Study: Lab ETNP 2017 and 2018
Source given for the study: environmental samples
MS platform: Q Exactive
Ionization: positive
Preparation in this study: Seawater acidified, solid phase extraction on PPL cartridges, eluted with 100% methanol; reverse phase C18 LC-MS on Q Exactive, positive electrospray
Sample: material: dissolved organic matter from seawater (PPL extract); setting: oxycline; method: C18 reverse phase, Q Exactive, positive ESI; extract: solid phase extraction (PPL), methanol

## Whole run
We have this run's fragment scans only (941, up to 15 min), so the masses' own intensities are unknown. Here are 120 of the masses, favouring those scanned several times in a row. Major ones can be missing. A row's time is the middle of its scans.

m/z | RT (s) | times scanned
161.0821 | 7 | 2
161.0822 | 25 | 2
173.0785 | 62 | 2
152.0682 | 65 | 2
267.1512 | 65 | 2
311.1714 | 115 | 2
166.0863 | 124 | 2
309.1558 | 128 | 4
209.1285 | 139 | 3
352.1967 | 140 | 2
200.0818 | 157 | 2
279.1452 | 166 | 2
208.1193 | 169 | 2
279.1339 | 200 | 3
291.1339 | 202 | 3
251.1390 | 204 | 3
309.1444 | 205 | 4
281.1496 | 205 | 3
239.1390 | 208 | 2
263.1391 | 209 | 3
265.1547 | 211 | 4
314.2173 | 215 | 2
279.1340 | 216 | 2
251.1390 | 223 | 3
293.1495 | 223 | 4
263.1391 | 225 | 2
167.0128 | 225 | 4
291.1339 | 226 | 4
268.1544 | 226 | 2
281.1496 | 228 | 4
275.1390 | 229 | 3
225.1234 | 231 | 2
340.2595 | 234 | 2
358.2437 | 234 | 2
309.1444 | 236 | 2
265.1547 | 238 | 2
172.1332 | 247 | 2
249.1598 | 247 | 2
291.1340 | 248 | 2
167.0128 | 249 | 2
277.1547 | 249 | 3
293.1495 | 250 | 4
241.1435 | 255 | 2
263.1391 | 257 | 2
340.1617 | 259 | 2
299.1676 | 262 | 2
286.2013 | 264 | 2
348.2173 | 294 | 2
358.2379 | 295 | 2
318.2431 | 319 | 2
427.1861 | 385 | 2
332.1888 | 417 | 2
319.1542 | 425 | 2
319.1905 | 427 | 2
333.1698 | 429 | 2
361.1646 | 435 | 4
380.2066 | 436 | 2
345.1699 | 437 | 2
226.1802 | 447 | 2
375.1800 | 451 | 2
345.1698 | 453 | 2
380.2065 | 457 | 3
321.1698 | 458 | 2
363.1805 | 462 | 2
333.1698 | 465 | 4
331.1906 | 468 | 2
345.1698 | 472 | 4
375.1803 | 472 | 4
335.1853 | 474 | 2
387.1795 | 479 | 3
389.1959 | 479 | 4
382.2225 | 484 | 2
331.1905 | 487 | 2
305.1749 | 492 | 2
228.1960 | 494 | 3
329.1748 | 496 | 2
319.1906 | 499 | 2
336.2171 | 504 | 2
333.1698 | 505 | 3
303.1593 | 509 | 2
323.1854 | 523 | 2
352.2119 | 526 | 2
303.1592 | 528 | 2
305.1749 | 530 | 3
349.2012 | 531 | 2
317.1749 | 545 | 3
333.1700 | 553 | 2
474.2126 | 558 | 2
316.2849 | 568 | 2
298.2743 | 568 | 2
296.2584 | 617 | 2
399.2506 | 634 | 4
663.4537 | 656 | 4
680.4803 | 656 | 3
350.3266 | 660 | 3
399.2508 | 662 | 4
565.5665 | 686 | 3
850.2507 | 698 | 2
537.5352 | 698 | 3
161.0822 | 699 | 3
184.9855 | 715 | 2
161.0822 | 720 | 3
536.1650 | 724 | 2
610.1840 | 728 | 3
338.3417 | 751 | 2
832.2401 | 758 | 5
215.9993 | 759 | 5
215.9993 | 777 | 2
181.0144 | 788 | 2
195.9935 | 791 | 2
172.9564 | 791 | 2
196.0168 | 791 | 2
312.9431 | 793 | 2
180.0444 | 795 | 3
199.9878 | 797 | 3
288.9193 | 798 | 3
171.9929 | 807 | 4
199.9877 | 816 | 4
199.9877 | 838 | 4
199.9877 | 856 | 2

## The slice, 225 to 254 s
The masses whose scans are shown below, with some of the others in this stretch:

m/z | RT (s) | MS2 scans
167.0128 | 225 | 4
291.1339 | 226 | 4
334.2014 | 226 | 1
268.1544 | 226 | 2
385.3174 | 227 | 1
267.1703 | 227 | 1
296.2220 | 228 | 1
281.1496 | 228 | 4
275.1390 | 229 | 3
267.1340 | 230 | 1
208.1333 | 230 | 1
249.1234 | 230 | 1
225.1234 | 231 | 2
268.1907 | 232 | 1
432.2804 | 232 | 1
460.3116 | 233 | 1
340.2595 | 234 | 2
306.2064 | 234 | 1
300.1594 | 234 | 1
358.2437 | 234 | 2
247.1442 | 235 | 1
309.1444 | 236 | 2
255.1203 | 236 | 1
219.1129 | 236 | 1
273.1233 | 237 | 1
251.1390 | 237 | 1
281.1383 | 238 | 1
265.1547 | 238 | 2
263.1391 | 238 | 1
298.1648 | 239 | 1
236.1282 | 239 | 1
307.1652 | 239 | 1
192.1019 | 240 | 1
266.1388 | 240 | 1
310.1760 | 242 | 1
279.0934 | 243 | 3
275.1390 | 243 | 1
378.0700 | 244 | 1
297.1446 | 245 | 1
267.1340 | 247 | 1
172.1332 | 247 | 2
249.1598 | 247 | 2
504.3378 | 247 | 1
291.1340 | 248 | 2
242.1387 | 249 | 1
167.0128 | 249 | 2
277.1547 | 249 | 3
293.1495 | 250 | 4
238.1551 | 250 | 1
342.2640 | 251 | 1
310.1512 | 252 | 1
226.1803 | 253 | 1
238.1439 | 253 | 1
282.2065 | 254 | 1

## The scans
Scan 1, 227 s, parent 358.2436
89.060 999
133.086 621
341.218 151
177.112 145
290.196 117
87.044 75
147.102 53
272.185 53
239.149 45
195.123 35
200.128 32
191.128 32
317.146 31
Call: Likely formula C15H32O8 ([M+NH4]+, ion C15H36NO8+). Confidence 0.98. Class: Organooxygen compounds.
Fragment ions:
- 341.218 C15H33O8+ (NH3 lost)
- 290.196 C14H28NO5+
- 272.185 C14H26NO4+
- 239.149 C10H23O6+
- 177.112 C8H17O4+
- 147.102 C7H15O3+
- 133.086 C6H13O3+
- 89.060 C4H9O2+
- 87.044 C4H7O2+

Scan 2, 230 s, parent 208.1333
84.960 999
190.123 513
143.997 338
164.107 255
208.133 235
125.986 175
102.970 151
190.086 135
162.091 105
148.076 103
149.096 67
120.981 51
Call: Tentative composition C12H18NO2+. May be an in-source fragment. Some main peaks are unassigned, so the spectrum may be mixed.

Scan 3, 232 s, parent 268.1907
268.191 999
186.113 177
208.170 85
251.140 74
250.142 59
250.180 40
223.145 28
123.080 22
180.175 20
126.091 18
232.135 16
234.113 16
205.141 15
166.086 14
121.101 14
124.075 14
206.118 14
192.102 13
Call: Likely formula C15H25NO3 ([M+H]+, ion C15H26NO3+). Confidence 0.83.
Fragment ions:
- 268.191 C15H26NO3+ precursor
- 250.180 C15H24NO2+ (H2O lost)
- 208.170 C13H22NO+ (C2H4O2 lost)
- 206.118 C12H16NO2+
- 186.113 C9H16NO3+ (C6H10 lost)
- 180.175 C12H22N+ (C3H4O3 lost)
- 166.086 C9H12NO2+
- 126.091 C7H12NO+
- 124.075 C7H10NO+
- 123.080 C8H11O+
- 121.101 C9H13+

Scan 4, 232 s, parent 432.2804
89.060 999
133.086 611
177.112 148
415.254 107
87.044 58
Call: Likely Nonaethylene glycol, OCCOCCOCCOCCOCCOCCOCCOCCOCCO (C18H38O10, [M+NH4]+). Confidence 0.88. Class: Organooxygen compounds.
Candidates for C18H38O10 [M+NH4]+, with the chance of each:
- Nonaethylene glycol, OCCOCCOCCOCCOCCOCCOCCOCCOCCO: 0.88
- something else: 0.12
Fragment ions:
- 415.254 C18H39O10+ (NH3 lost)
- 177.112 C8H17O4+
- 133.086 C6H13O3+
- 89.060 C4H9O2+
- 87.044 C4H7O2+

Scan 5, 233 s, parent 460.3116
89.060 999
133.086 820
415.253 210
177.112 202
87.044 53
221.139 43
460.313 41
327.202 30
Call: [M+NH4]+ of C20H42O10; best candidate, uncertain: PEG-10EO, CCOCCOCCOCCOCCOCCOCCOCCOCCOCCO. Confidence 0.55. Class: Organooxygen compounds.
Candidates for C20H42O10 [M+NH4]+, with the chance of each:
- PEG-10EO, CCOCCOCCOCCOCCOCCOCCOCCOCCOCCO: 0.55
- something else: 0.45
Fragment ions:
- 460.313 C20H46NO10+ precursor
- 415.253 C18H39O10+ (C2H7N lost)
- 221.139 C10H21O5+
- 177.112 C8H17O4+
- 133.086 C6H13O3+
- 89.060 C4H9O2+
- 87.044 C4H7O2+

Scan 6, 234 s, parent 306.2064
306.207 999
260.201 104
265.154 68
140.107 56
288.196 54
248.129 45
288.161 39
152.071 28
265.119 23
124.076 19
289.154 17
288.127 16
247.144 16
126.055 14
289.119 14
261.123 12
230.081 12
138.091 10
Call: Likely formula C18H27NO3 ([M+H]+, ion C18H28NO3+). Confidence 0.79.
Fragment ions:
- 306.207 C18H28NO3+ precursor
- 288.196 C18H26NO2+ (H2O lost)
- 260.201 C17H26NO+ (CH2O2 lost)
- 248.129 C14H18NO3+ (C4H10 lost)
- 152.071 C8H10NO2+
- 140.107 C8H14NO+
- 138.091 C8H12NO+
- 126.055 C6H8NO2+
- 124.076 C7H10NO+

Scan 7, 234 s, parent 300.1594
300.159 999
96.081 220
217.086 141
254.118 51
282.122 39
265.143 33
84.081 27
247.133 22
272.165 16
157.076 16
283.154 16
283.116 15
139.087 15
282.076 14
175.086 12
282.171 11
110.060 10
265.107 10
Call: The ion is C18H22NO3+. Confidence 0.99.
Fragment ions:
- 300.159 C18H22NO3+ precursor
- 272.165 C17H22NO2+ (CO lost)
- 254.118 C16H16NO2+ (C2H6O lost)
- 247.133 C15H19O3+ (C3H3N lost)
- 217.086 C13H13O3+ (C5H9N lost)
- 110.060 C6H8NO+
- 96.081 C6H10N+
- 84.081 C5H10N+

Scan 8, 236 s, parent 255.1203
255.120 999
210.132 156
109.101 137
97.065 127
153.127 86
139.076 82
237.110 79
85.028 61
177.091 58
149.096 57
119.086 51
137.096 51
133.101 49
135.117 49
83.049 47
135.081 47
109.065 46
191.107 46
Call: Tentative composition C11H20NaO5+. Confidence 0.52.
Fragment ions:
- 255.120 C11H20NaO5+ precursor
- 237.110 C11H18NaO4+ (H2O lost)
- 177.091 C11H13O2+
- 153.127 C10H17O+
- 149.096 C10H13O+
- 139.076 C8H11O2+
- 137.096 C9H13O+
- 135.117 C10H15+
- 135.081 C9H11O+
- 133.101 C10H13+
- 119.086 C9H11+
- 109.101 C8H13+
- 109.065 C7H9O+
- 97.065 C6H9O+
- 85.028 C4H5O2+
- 83.049 C5H7O+

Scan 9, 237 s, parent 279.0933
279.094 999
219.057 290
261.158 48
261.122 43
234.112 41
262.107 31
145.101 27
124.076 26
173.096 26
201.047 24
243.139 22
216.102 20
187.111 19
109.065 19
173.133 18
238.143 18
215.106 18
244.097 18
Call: Tentative composition C18H16OP+. A better scan would help confirm this.

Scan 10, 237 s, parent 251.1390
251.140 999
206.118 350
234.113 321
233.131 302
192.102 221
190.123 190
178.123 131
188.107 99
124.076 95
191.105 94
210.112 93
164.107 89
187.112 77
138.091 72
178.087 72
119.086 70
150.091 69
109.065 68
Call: Likely formula C13H18N2O3 ([M+H]+, ion C13H19N2O3+). Confidence 0.71.
Fragment ions:
- 251.140 C13H19N2O3+ precursor
- 234.113 C13H16NO3+ (NH3 lost)
- 210.112 C11H16NO3+ (C2H3N lost)
- 206.118 C12H16NO2+ (CH3NO lost)
- 192.102 C11H14NO2+ (C2H5NO lost)
- 190.123 C12H16NO+ (CH3NO2 lost)
- 188.107 C12H14NO+ (CH5NO2 lost)
- 178.123 C11H16NO+ (C2H3NO2 lost)
- 178.087 C10H12NO2+ (C3H7NO lost)
- 164.107 C10H14NO+ (C3H5NO2 lost)
- 150.091 C9H12NO+
- 138.091 C8H12NO+
- 124.076 C7H10NO+
- 119.086 C9H11+
- 109.065 C7H9O+

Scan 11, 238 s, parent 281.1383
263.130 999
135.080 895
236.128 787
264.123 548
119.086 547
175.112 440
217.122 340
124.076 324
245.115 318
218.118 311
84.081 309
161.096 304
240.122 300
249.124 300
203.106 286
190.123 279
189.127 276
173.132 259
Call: Precursor loses CH2O2 + H2O to 217.122, C6H10O4 to 135.080, C6H10O5 to 119.086. Fragments with one fitting formula: 173.132 C13H17+, 135.080 C9H11O+, 124.076 C7H10NO+, 119.086 C9H11+, 84.081 C5H10N+. Often a marker: 84.081 (lysine or pipecolate immonium); isomers are possible.

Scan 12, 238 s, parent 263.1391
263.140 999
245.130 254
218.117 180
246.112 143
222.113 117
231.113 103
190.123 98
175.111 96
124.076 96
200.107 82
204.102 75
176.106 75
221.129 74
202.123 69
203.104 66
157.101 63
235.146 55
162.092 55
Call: The ion is C14H19N2O3+. Confidence 0.99.
Fragment ions:
- 263.140 C14H19N2O3+ precursor
- 246.112 C14H16NO3+ (NH3 lost)
- 231.113 C13H15N2O2+ (CH4O lost)
- 222.113 C12H16NO3+ (C2H3N lost)
- 221.129 C12H17N2O2+ (C2H2O lost)
- 218.117 C13H16NO2+ (CH3NO lost)
- 204.102 C12H14NO2+ (C2H5NO lost)
- 202.123 C13H16NO+ (CH3NO2 lost)
- 200.107 C13H14NO+ (CH5NO2 lost)
- 190.123 C12H16NO+ (C2H3NO2 lost)
- 176.106 C11H14NO+ (C3H5NO2 lost)
- 175.111 C12H15O+ (C2H4N2O2 lost)
- 162.092 C10H12NO+
- 157.101 C12H13+
- 124.076 C7H10NO+

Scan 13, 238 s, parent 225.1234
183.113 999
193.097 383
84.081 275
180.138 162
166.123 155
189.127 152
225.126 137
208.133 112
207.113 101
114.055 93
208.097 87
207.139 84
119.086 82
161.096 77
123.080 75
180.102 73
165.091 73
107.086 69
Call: The ion is C11H17N2O3+. Confidence 1.00.
Fragment ions:
- 225.126 C11H17N2O3+ precursor
- 208.097 C11H14NO3+ (NH3 lost)
- 207.113 C11H15N2O2+ (H2O lost)
- 193.097 C10H13N2O2+ (CH4O lost)
- 183.113 C9H15N2O2+ (C2H2O lost)
- 180.102 C10H14NO2+ (CH3NO lost)
- 166.123 C10H16NO+ (CHNO2 lost)
- 165.091 C10H13O2+ (CH4N2O lost)
- 123.080 C8H11O+
- 119.086 C9H11+
- 114.055 C5H8NO2+
- 107.086 C8H11+
- 84.081 C5H10N+

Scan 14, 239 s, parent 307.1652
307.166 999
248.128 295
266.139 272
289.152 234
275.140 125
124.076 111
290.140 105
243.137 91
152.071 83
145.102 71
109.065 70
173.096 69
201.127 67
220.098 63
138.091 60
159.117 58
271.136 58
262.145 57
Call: Tentative composition C16H23N2O4+. Confidence 0.77.
Fragment ions:
- 307.166 C16H23N2O4+ precursor
- 275.140 C15H19N2O3+ (CH4O lost)
- 266.139 C14H20NO4+ (C2H3N lost)
- 262.145 C15H20NO3+ (CH3NO lost)
- 248.128 C14H18NO3+ (C2H5NO lost)
- 201.127 C14H17O+
- 173.096 C12H13O+
- 159.117 C12H15+
- 152.071 C8H10NO2+
- 145.102 C11H13+
- 138.091 C8H12NO+
- 124.076 C7H10NO+
- 109.065 C7H9O+

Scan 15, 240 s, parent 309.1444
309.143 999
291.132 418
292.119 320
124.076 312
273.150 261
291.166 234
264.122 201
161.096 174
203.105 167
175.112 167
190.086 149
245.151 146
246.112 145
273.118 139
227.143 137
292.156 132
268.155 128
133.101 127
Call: Precursor loses NH3 to 292.119, CH3NO to 264.122. Fragments with one fitting formula: 133.101 C10H13+, 124.076 C7H10NO+.

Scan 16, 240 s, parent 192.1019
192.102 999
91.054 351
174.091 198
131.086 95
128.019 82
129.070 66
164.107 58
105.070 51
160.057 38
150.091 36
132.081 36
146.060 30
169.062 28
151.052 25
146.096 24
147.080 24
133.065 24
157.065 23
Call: The ion is C11H14NO2+. Confidence 1.00.
Fragment ions:
- 192.102 C11H14NO2+ precursor
- 174.091 C11H12NO+ (H2O lost)
- 164.107 C10H14NO+ (CO lost)
- 157.065 C11H9O+ (H2O + NH3 lost)
- 150.091 C9H12NO+ (C2H2O lost)
- 147.080 C10H11O+ (CH3NO lost)
- 146.096 C10H12N+ (CH2O2 lost)
- 146.060 C9H8NO+ (C2H6O lost)
- 133.065 C9H9O+ (C2H5NO lost)
- 132.081 C9H10N+ (C2H4O2 lost)
- 131.086 C10H11+ (CH3NO2 lost)
- 129.070 C10H9+ (CH5NO2 lost)
- 105.070 C8H9+ (C3H5NO2 lost)
- 91.054 C7H7+

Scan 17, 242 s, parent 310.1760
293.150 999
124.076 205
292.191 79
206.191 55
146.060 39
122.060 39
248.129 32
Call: Tentative composition C15H24N3O4+. Confidence 0.65.
Fragment ions:
- 293.150 C15H21N2O4+ (NH3 lost)
- 206.191 C14H24N+
- 124.076 C7H10NO+

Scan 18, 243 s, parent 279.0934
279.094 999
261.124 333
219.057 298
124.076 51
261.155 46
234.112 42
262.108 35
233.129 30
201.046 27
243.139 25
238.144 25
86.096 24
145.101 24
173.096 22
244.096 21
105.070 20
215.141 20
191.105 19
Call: Tentative composition C18H16OP+. A better scan would help confirm this.

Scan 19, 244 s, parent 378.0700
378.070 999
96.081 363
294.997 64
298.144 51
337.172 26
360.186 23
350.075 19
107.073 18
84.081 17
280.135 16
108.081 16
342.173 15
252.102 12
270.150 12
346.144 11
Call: Ranked ion formulas (unconfirmed): C19H15ClF2NO3+, score 0.37; C18H21BrNO3+, score 0.28; C12H17N3O9P+, score 0.12. Fragments with one fitting formula: 96.081 C6H10N+.

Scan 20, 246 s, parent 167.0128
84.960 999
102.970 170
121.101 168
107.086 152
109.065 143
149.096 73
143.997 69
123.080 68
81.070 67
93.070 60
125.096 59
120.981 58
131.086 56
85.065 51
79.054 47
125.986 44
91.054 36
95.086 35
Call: Reads as calcium adduct ion (CaC5H7N2O2+). Confidence 0.54.

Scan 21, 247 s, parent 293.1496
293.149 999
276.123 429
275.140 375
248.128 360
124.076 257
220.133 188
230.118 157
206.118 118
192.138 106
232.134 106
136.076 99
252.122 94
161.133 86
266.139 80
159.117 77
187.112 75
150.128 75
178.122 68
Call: Likely formula C15H20N2O4 ([M+H]+, ion C15H21N2O4+). Confidence 0.73.
Candidates for C15H20N2O4 [M+H]+, with the chance of each:
- Bripiodionen, CC(C)C1OC(=C2C(=O)C(CC(N)=O)N=C2O)C=CC1C: 0.17
- Epiderstatin, CC1CC(C)C(O)=NC1=CC(=O)CC1CC(=O)N=C(O)C1: 0.09
- something else: 0.74
Fragment ions:
- 293.149 C15H21N2O4+ precursor
- 276.123 C15H18NO4+ (NH3 lost)
- 266.139 C14H20NO4+ (HCN lost)
- 252.122 C13H18NO4+ (C2H3N lost)
- 248.128 C14H18NO3+ (CH3NO lost)
- 232.134 C14H18NO2+ (CH3NO2 lost)
- 230.118 C14H16NO2+ (CH5NO2 lost)
- 220.133 C13H18NO2+ (C2H3NO2 lost)
- 206.118 C12H16NO2+ (C3H5NO2 lost)
- 192.138 C12H18NO+
- 187.112 C13H15O+
- 178.122 C11H16NO+
- 161.133 C12H17+
- 159.117 C12H15+
- 150.128 C10H16N+
- 136.076 C8H10NO+
- 124.076 C7H10NO+

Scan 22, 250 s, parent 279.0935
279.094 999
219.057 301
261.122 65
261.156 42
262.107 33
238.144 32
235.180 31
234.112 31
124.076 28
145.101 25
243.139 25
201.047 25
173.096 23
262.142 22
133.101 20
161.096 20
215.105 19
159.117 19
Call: Tentative composition C18H16OP+. A better scan would help confirm this.

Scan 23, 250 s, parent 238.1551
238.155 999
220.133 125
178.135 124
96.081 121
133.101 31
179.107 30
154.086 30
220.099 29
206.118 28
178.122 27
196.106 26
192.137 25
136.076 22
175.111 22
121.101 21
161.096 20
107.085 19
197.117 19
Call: Tentative composition C12H20N3O2+. Confidence 0.79.
Fragment ions:
- 238.155 C12H20N3O2+ precursor
- 179.107 C11H15O2+ (CH5N3 lost)
- 178.122 C11H16NO+ (CH4N2O lost)
- 161.096 C11H13O+ (CH7N3O lost)
- 154.086 C8H12NO2+ (C4H8N2 lost)
- 136.076 C8H10NO+
- 133.101 C10H13+
- 121.101 C9H13+
- 107.085 C8H11+
- 96.081 C6H10N+

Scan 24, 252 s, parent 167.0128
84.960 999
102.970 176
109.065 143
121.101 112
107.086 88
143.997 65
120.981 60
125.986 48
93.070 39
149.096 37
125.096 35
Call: Reads as calcium adduct ion (CaC5H7N2O2+). Confidence 0.54.

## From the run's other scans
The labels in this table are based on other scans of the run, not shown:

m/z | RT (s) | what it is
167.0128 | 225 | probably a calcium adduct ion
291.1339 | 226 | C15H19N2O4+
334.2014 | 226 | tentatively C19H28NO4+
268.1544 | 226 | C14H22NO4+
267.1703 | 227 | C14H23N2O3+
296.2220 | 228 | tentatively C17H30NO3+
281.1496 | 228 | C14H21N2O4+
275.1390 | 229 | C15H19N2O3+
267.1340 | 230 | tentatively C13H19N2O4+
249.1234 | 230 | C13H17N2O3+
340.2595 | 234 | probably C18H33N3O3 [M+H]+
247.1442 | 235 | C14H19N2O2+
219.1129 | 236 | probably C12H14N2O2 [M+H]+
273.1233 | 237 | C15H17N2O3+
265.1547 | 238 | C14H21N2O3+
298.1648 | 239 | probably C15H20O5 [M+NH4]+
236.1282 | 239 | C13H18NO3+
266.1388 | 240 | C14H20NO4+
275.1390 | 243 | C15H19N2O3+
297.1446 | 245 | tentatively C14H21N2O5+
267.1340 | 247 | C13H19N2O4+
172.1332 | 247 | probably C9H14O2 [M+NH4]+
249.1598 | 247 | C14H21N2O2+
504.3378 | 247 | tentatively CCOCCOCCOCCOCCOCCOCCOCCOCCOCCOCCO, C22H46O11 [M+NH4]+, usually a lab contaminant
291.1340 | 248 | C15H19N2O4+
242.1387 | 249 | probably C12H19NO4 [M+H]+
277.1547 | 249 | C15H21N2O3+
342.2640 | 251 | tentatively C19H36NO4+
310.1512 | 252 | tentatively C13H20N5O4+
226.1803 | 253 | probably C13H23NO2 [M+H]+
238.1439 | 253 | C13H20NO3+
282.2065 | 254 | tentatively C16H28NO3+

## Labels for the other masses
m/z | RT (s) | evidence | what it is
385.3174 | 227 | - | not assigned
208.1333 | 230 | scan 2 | tentatively C12H18NO2+ (the spectrum may be mixed)
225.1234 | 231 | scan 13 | C11H17N2O3+
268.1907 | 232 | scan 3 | probably C15H25NO3 [M+H]+
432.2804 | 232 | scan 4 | likely Nonaethylene glycol, C18H38O10 [M+NH4]+, usually a lab contaminant
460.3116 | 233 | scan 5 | tentatively PEG-10EO, C20H42O10 [M+NH4]+, usually a lab contaminant
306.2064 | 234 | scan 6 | probably C18H27NO3 [M+H]+
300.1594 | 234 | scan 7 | C18H22NO3+
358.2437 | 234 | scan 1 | probably C15H32O8 [M+NH4]+
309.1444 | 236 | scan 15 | not assigned
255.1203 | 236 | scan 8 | tentatively C11H20NaO5+
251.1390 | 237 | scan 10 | probably C13H18N2O3 [M+H]+
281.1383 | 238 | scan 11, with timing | probably [M+H]+ of the molecule that gives 298.1648 (C15H20O5)
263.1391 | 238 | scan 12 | C14H19N2O3+
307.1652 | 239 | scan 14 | tentatively C16H23N2O4+
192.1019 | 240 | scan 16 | C11H14NO2+
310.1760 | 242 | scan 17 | tentatively C15H24N3O4+
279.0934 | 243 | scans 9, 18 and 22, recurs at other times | tentatively C18H16OP+ (perhaps background, or a peak's tail)
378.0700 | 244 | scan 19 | not assigned
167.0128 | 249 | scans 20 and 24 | probably a calcium adduct ion
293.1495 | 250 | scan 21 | probably C15H20N2O4 [M+H]+
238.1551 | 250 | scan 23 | tentatively C12H20N3O2+

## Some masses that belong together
- At 239 s, 2 masses probably come from one molecule, C15H20O5: 298.1648 [M+NH4]+ and 281.1383 [M+H]+.